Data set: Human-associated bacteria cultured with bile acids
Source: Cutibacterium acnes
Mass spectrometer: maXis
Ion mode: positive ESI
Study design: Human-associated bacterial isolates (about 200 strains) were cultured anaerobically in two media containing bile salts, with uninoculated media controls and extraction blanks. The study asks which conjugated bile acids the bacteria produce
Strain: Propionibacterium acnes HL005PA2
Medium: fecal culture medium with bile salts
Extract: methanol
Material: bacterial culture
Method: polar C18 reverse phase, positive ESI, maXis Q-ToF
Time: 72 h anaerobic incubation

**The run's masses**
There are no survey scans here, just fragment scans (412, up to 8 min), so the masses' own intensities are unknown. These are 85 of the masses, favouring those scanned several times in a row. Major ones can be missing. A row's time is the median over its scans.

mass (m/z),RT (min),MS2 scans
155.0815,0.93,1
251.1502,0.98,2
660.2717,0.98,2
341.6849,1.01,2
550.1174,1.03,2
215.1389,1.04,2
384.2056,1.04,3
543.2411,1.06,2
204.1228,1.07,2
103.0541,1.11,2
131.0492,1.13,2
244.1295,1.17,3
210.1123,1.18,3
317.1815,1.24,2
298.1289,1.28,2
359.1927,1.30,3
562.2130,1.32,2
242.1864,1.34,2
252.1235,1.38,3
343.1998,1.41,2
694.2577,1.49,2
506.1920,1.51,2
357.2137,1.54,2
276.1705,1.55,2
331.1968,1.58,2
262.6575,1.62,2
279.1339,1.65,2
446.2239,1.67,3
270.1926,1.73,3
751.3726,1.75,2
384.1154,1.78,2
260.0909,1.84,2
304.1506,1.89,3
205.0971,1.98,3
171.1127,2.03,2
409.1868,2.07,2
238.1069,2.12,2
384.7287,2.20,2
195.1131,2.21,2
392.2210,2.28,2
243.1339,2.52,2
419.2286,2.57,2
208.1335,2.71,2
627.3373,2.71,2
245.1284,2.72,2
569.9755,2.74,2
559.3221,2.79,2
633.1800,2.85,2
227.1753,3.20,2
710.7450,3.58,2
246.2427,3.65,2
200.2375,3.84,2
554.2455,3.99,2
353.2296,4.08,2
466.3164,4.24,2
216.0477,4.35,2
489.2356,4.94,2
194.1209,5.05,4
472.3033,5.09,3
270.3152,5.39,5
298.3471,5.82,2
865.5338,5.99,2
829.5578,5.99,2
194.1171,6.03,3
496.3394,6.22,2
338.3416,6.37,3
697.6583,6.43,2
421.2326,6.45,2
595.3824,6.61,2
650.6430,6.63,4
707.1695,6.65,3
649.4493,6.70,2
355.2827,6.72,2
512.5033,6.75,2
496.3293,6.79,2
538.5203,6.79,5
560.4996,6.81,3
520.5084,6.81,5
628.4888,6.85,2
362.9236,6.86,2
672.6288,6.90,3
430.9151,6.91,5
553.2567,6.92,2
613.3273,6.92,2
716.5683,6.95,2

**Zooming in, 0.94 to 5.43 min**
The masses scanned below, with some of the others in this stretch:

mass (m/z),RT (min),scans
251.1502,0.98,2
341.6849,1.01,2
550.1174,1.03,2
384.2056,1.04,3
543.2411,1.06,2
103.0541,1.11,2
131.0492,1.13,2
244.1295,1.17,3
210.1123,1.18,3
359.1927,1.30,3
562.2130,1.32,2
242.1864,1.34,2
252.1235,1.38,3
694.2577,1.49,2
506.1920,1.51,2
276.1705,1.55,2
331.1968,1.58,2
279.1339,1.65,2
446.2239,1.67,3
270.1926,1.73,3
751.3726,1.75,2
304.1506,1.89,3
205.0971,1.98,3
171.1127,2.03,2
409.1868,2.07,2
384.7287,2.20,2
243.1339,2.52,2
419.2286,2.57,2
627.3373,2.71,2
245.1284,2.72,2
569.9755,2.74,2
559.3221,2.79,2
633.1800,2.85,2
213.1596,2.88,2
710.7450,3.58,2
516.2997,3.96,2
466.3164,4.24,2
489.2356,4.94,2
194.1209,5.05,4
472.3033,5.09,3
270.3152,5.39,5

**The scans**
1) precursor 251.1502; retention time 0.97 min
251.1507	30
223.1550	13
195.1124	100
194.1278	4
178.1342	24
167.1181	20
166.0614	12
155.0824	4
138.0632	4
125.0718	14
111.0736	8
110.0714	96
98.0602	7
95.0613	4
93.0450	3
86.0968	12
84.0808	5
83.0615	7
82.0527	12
Ion formula C12H19N4O2+; adduct and structure open. Class: Carboxylic acids and derivatives.
Annotated peaks:
84.0808 C5H10N+
86.0968 C5H12N+
98.0602 C5H8NO+
110.0714 C5H8N3+
125.0718 C6H9N2O+
155.0824 C7H11N2O2+ (C5H8N2 lost)
166.0614 C7H8N3O2+ (C5H11N lost)
167.1181 C9H15N2O+ (C3H4N2O lost)
178.1342 C10H16N3+ (C2H3NO2 lost)
194.1278 C10H16N3O+ (C2H3NO lost)
195.1124 C10H15N2O2+ (C2H4N2 lost)
223.1550 C11H19N4O+ (CO lost)
251.1507 precursor

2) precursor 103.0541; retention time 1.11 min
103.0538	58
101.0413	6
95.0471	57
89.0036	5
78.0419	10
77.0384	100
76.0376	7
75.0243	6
Ion formula C8H7+; adduct and structure open.
Annotated peaks:
77.0384 C6H5+ (C2H2 lost)
103.0538 precursor

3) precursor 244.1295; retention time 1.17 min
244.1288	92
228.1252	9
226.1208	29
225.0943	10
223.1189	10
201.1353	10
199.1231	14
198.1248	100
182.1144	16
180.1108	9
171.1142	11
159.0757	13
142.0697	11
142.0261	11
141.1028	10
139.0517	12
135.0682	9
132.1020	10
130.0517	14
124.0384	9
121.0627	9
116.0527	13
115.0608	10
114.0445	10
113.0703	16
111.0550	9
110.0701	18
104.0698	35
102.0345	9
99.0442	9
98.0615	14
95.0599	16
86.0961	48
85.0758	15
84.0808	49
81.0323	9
Tentative composition C10H18N3O4+. Class: Carboxylic acids and derivatives.
Annotated peaks:
84.0808 C5H10N+
85.0758 C4H9N2+
86.0961 C5H12N+
95.0599 C5H7N2+
99.0442 C5H7O2+
102.0345 C7H4N+
104.0698 C4H10NO2+
111.0550 C5H7N2O+
113.0703 C5H9N2O+
124.0384 C6H6NO2+
130.0517 C8H6N2+•
132.1020 C6H14NO2+
141.1028 C7H13N2O+
142.0261 C6H6O4+•
159.0757 C6H11N2O3+ (C4H7NO lost)
198.1248 C9H16N3O2+ (CH2O2 lost)
244.1288 precursor

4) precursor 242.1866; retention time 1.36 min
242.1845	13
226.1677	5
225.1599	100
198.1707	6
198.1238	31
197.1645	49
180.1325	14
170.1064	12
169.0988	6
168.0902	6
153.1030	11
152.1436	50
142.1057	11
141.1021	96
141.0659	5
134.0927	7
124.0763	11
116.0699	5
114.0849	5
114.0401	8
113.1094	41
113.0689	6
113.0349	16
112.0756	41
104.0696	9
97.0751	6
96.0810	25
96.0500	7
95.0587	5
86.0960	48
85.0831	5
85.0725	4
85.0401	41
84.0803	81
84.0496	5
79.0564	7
Likely formula C12H23N3O2 ([M+H]+, ion C12H24N3O2+). Class: Carboxylic acids and derivatives.
Annotated peaks:
84.0803 C5H10N+
85.0401 C3H5N2O+
86.0960 C5H12N+
96.0810 C6H10N+
97.0751 C5H9N2+
104.0696 C4H10NO2+
112.0756 C6H10NO+
113.0349 C4H5N2O2+
116.0699 C5H10NO2+
124.0763 C7H10NO+
134.0927 C4H12N3O2+
141.0659 C6H9N2O2+
141.1021 C7H13N2O+
152.1436 C10H18N+ (C2H6N2O2 lost)
153.1030 C8H13N2O+ (C4H11NO lost)
197.1645 C11H21N2O+ (CH3NO lost)
198.1238 C9H16N3O2+ (C3H8 lost)
225.1599 C12H21N2O2+ (NH3 lost)
242.1845 precursor
Possible structures for C12H23N3O2 [M+H]+ (probability):
3-(4-aminobutyl)-6-(2-methylpropyl)piperazine-2,5-dione, CC(C)CC1NC(=O)C(CCCCN)NC1=O, p=0.27
3-(4-aminobutyl)-6-[(2S)-butan-2-yl]piperazine-2,5-dione, CCC(C)C1NC(=O)C(CCCCN)NC1=O (in silico), p=0.08
none of these, p=0.65

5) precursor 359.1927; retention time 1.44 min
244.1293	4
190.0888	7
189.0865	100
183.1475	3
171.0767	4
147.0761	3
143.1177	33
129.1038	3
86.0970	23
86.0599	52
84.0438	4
Likely formula C15H26N4O6 ([M+H]+, ion C15H27N4O6+). Class: Carboxylic acids and derivatives.
Annotated peaks:
86.0599 C4H8NO+
86.0970 C5H12N+
143.1177 C7H15N2O+
171.0767 C7H11N2O3+
189.0865 C7H13N2O4+
Possible structures for C15H26N4O6 [M+H]+ (probability):
CC(C)CC(NC(=O)CN)C(=O)N1CC(O)CC1C(=O)NCC(=O)O (in silico), p=0.10
CCC(C)C(NC(=O)CN)C(=O)N1CC(O)CC1C(=O)NCC(=O)O (in silico), p=0.04
none of these, p=0.86

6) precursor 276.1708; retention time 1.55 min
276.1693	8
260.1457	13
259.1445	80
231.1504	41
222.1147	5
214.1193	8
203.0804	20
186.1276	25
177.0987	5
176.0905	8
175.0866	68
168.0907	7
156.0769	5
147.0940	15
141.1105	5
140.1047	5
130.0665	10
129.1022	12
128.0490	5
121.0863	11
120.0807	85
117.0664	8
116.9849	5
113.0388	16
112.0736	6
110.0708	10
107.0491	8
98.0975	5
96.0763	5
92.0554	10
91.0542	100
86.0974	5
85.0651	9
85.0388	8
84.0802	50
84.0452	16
Ion formula C15H22N3O2+; adduct and structure open. Class: Carboxylic acids and derivatives.
Annotated peaks:
84.0452 C4H6NO+
84.0802 C5H10N+
85.0388 C3H5N2O+
85.0651 C5H9O+
86.0974 C5H12N+
91.0542 C7H7+
107.0491 C7H7O+
110.0708 C5H8N3+
113.0388 C9H5+
117.0664 C4H9N2O2+
120.0807 C8H10N+
128.0490 C9H6N+
129.1022 C6H13N2O+
156.0769 C6H10N3O2+
175.0866 C10H11N2O+
186.1276 C13H16N+ (C2H6N2O2 lost)
203.0804 C11H11N2O2+ (C4H11N lost)
231.1504 C14H19N2O+ (CH3NO lost)
259.1445 C15H19N2O2+ (NH3 lost)
276.1693 precursor
Possible structures for C15H21N3O2 [M+H]+ (probability):
3-(4-aminobutyl)-6-benzylpiperazine-2,5-dione, NCCCCC1NC(=O)C(Cc2ccccc2)NC1=O, p=0.41
none of these, p=0.59

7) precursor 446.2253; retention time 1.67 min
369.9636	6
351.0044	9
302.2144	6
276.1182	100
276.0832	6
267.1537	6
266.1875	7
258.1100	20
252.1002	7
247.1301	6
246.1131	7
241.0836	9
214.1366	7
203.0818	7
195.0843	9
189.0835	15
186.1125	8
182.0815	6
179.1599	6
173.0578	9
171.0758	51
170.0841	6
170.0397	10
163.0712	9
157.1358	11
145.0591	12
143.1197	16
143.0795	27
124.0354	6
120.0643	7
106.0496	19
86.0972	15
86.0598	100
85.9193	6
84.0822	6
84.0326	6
Likely formula C18H31N5O8 ([M+H]+, ion C18H32N5O8+).
Annotated peaks:
86.0598 C4H8NO+
86.0972 C5H12N+
106.0496 C3H8NO3+
163.0712 C5H11N2O4+
171.0758 C7H11N2O3+
182.0815 C9H12NO3+
186.1125 C9H16NO3+
203.0818 C11H11N2O2+
247.1301 C10H19N2O5+
276.0832 C9H14N3O7+
276.1182 C10H18N3O6+
Possible structures for C18H31N5O8 [M+H]+ (probability):
CC(C)CC(NC(=O)CN)C(=O)N1CC(O)CC1C(=O)NCC(=O)NC(CO)C(=O)O (in silico), p=0.07
CCC(C)C(NC(=O)CN)C(=O)N1CC(O)CC1C(=O)NCC(=O)NC(CO)C(=O)O (in silico), p=0.04
none of these, p=0.89

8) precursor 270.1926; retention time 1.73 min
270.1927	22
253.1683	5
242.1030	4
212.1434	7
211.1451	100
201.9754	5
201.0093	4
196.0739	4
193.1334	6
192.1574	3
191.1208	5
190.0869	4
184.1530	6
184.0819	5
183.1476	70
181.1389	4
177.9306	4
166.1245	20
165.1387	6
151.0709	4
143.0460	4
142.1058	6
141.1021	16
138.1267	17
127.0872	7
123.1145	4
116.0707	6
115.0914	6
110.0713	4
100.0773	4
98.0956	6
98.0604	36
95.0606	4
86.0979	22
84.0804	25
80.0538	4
Likely formula C12H23N5O2 ([M+H]+, ion C12H24N5O2+). Class: Carboxylic acids and derivatives.
Annotated peaks:
84.0804 C5H10N+
98.0604 C5H8NO+
98.0956 C6H12N+
110.0713 C5H8N3+
116.0707 C5H10NO2+
127.0872 C6H11N2O+
138.1267 C9H16N+
141.1021 C7H13N2O+
165.1387 C10H17N2+
184.0819 C6H10N5O2+ (C6H14 lost)
193.1334 C11H17N2O+ (CH7N3O lost)
211.1451 C11H19N2O2+ (CH5N3 lost)
270.1927 precursor
Possible structures for C12H23N5O2 [M+H]+ (probability):
cyclo(L-Leu-Arg), CC(C)CC1NC(=O)C(CCCNC(=N)N)NC1=O, p=0.49
CCC(C)C1NC(=O)C(CCCNC(=N)N)NC1=O (in silico), p=0.08
none of these, p=0.43

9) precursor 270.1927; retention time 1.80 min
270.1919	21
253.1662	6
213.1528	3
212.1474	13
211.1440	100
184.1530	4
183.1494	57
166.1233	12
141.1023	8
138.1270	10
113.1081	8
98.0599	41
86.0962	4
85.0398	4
Likely formula C12H23N5O2 ([M+H]+, ion C12H24N5O2+). Class: Carboxylic acids and derivatives.
Annotated peaks:
85.0398 C3H5N2O+
86.0962 C5H12N+
98.0599 C5H8NO+
113.1081 C6H13N2+
138.1270 C9H16N+
141.1023 C7H13N2O+
166.1233 C10H16NO+
183.1494 C10H19N2O+ (C2H5N3O lost)
211.1440 C11H19N2O2+ (CH5N3 lost)
253.1662 C12H21N4O2+ (NH3 lost)
270.1919 precursor
Possible structures for C12H23N5O2 [M+H]+ (probability):
cyclo(L-Leu-Arg), CC(C)CC1NC(=O)C(CCCNC(=N)N)NC1=O, p=0.44
CCC(C)C1NC(=O)C(CCCNC(=N)N)NC1=O (in silico), p=0.07
none of these, p=0.49

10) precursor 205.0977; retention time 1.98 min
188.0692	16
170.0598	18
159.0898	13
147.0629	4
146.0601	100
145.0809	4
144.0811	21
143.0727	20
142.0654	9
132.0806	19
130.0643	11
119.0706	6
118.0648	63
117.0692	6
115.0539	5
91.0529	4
Level 2: Tryptophan | C11H12N2O2 | [M+H]+ | NC(Cc1c[nH]c2ccccc12)C(=O)O. Belongs to Indoles and derivatives.
Annotated peaks:
115.0539 C9H7+ (C2H6N2O2 lost)
117.0692 C9H9+ (C2H4N2O2 lost)
118.0648 C8H8N+ (piece *c1c[nH]c2ccccc12)
130.0643 C9H8N+ indolylmethyl (quinolinium)
132.0806 C9H10N+ (piece *Cc1c[nH]c2ccccc12)
142.0654 C10H8N+ (CH5NO2 lost)
143.0727 C10H9N+•
144.0811 C10H10N+ (CH3NO2 lost)
146.0601 C9H8NO+ (C2H5NO lost)
170.0598 C11H8NO+ (H2O + NH3 lost)

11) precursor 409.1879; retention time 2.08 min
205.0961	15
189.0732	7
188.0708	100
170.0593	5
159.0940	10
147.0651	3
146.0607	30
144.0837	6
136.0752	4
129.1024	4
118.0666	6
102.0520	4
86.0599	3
Ion formula C22H25N4O4+; adduct and structure open. Class: Indoles and derivatives.
Annotated peaks:
146.0607 C9H8NO+
170.0593 C11H8NO+
188.0708 C11H10NO2+
205.0961 C11H13N2O2+

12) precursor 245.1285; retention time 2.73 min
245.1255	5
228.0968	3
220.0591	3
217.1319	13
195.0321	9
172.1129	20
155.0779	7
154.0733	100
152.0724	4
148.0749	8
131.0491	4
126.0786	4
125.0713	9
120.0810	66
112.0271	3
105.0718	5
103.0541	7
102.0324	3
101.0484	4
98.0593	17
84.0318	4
Ion formula C14H17N2O2+; adduct and structure open. Class: Carboxylic acids and derivatives.
Annotated peaks:
98.0593 C5H8NO+
103.0541 C8H7+
120.0810 C8H10N+
125.0713 C6H9N2O+
131.0491 C9H7O+
148.0749 C9H10NO+ (C5H7NO lost)
154.0733 C7H10N2O2+•
172.1129 C12H14N+ (C2H3NO2 lost)
245.1255 precursor

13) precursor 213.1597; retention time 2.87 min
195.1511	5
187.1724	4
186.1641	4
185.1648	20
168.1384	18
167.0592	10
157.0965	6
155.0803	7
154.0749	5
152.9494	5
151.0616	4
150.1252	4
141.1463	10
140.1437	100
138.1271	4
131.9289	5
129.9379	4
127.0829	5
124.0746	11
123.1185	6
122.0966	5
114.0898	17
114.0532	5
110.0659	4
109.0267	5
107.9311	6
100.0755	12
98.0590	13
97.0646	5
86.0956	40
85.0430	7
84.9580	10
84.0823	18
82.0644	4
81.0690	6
Ion formula C11H21N2O2+; adduct and structure open. Class: Carboxylic acids and derivatives.
Annotated peaks:
81.0690 C6H9+
82.0644 C5H8N+
86.0956 C5H12N+
97.0646 C6H9O+
100.0755 C5H10NO+
122.0966 C8H12N+ (C3H9NO2 lost)
138.1271 C9H16N+ (C2H5NO2 lost)
140.1437 C9H18N+ (C2H3NO2 lost)
157.0965 C7H13N2O2+ (C4H8 lost)
168.1384 C10H18NO+ (CH3NO lost)
185.1648 C10H21N2O+ (CO lost)

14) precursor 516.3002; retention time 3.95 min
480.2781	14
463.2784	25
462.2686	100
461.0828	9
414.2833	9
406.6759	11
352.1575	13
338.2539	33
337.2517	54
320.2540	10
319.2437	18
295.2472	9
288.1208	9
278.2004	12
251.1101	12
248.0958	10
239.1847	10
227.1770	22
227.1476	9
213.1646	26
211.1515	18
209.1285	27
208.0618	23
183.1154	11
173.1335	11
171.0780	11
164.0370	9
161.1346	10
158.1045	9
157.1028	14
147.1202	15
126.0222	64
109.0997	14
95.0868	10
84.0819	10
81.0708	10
Tentative: Taurocholic acid (C26H45NO7S, [M+H]+), CC(CCC(=O)NCCS(=O)(=O)O)C1CCC2C3C(O)CC4CC(O)CCC4(C)C3CC(O)C12C, or a close isomer. Compound class: Lipids and lipid-like molecules / Steroids and steroid derivatives.
Annotated peaks:
81.0708 C6H9+
126.0222 C2H8NO3S+
147.1202 C8H19S+
211.1515 C13H23S+
213.1646 C16H21+
227.1476 C13H23OS+
337.2517 C24H33O+
338.2539 C16H36NO6+
462.2686 C26H40NO4S+ (3 H2O lost)
480.2781 C26H42NO5S+ (2 H2O lost)

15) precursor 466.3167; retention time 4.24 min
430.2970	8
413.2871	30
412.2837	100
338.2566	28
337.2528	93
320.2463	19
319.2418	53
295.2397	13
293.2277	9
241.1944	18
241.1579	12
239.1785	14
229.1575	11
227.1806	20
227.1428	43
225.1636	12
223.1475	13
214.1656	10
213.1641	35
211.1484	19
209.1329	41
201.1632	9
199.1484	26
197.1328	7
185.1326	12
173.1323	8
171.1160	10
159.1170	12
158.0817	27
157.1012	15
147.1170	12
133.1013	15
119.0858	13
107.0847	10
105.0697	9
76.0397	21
C26H43NO6, seen as [M+H]+. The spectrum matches glycocholic acid, CC(CCC(O)=NCC(=O)O)C1CCC2C3C(O)CC4CC(O)CCC4(C)C3CC(O)C12C (MSI level 2). Class: Lipids and lipid-like molecules > Steroids and steroid derivatives.
Annotated peaks:
105.0697 C8H9+
107.0847 C8H11+
119.0858 C9H11+
133.1013 C10H13+
147.1170 C11H15+
157.1012 C12H13+
158.0817 C7H12NO3+ (piece *C(C)CCC(O)=NCC(=O)O)
159.1170 C12H15+
171.1160 C13H15+
173.1323 C13H17+
185.1326 C14H17+
197.1328 C15H17+
199.1484 C15H19+
201.1632 C15H21+
209.1329 C16H17+
211.1484 C16H19+
213.1641 C16H21+
223.1475 C17H19+
225.1636 C17H21+
227.1428 C16H19O+
227.1806 C17H23+
229.1575 C16H21O+
239.1785 C18H23+
241.1579 C17H21O+
241.1944 C18H25+
319.2418 C24H31+
337.2528 C24H33O+
412.2837 C26H38NO3+ (3 H2O lost)

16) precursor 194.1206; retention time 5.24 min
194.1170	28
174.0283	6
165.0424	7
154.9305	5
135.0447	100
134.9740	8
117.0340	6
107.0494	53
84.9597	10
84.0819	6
Ion formula C11H16NO2+; adduct and structure open.
Annotated peaks:
107.0494 C7H7O+ (C4H9NO lost)
117.0340 C8H5O+
135.0447 C8H7O2+ (C3H9N lost)
194.1170 precursor

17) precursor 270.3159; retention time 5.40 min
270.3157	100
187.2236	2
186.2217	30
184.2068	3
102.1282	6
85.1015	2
Ion formula C18H40N+; adduct and structure open. Class: Organonitrogen compounds.
Annotated peaks:
85.1015 C6H13+
102.1282 C6H16N+
184.2068 C12H26N+ (C6H14 lost)
186.2217 C12H28N+ (C6H12 lost)
270.3157 precursor

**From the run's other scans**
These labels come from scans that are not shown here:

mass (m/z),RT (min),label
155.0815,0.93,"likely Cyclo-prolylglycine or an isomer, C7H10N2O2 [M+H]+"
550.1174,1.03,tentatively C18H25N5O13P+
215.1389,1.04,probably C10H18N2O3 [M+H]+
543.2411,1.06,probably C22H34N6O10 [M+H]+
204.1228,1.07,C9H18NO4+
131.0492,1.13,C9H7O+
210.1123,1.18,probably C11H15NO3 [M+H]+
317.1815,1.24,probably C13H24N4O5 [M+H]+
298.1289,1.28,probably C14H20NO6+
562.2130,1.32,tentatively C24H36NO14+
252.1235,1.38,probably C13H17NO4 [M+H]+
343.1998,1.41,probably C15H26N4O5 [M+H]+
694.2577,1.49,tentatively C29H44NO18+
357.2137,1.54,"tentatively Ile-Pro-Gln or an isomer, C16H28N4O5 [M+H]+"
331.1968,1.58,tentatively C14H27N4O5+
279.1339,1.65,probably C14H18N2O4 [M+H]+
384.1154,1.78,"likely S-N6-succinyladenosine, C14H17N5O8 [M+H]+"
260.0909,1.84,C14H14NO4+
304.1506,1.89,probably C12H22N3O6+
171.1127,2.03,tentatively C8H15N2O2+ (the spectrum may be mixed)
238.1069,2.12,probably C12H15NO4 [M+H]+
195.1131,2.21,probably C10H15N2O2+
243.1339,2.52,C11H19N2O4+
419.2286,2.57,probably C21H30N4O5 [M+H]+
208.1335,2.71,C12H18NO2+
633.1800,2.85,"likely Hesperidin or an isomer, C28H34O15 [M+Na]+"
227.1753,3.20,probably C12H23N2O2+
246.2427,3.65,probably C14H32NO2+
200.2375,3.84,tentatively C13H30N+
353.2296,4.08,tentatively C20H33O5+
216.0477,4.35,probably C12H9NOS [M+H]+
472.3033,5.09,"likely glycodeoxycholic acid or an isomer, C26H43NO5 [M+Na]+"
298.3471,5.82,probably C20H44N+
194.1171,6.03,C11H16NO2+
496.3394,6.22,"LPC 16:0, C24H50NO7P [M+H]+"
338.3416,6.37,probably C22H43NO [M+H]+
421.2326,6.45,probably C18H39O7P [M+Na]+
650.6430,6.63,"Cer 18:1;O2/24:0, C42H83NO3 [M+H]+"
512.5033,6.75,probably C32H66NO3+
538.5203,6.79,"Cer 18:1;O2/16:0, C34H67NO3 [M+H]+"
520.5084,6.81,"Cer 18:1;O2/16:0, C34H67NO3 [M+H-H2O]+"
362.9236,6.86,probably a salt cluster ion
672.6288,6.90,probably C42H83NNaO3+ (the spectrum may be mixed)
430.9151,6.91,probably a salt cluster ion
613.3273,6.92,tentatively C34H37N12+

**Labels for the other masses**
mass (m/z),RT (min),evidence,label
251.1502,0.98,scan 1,C12H19N4O2+
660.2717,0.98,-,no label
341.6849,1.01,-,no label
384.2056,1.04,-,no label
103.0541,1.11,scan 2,C8H7+
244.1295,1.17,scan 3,tentatively C10H18N3O4+
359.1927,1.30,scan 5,probably C15H26N4O6 [M+H]+
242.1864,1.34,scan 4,probably C12H23N3O2 [M+H]+
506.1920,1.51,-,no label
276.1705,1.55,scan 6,C15H22N3O2+
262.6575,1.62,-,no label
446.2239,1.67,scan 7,probably C18H31N5O8 [M+H]+
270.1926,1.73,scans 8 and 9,probably C12H23N5O2 [M+H]+
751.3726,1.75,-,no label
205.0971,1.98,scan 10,"putatively Tryptophan, C11H12N2O2 [M+H]+"
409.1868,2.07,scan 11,C22H25N4O4+
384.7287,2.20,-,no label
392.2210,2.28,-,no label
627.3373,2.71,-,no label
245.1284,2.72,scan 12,C14H17N2O2+
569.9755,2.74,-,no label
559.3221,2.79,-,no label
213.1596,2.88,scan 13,C11H21N2O2+
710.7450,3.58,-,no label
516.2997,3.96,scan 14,"tentatively Taurocholic acid or an isomer, C26H45NO7S [M+H]+"
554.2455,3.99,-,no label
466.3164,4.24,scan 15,"putatively glycocholic acid, C26H43NO6 [M+H]+"
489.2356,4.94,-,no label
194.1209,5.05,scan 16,C11H16NO2+
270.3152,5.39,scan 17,C18H40N+
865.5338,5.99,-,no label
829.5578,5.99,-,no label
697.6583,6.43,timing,probably [2M+Na]+ of the molecule that gives 338.3416 (C22H43NO)
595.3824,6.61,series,"likely an ethoxylated polymer, in a series with steps of C2H4O"
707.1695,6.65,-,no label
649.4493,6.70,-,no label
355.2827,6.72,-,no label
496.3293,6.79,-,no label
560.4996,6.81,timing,probably [M+Na]+ of the molecule that gives 538.5203 (Cer 18:1;O2/16:0)
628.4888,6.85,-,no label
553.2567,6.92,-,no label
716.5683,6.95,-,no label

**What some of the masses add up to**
- At 6.37 min, 2 masses probably come from one molecule, C22H43NO: 338.3416 [M+H]+ and 697.6583 [2M+Na]+.
- At 6.79 min, 2 masses probably come from one molecule, Cer 18:1;O2/16:0 (C34H67NO3): 538.5203 [M+H]+ and 560.4996 [M+Na]+.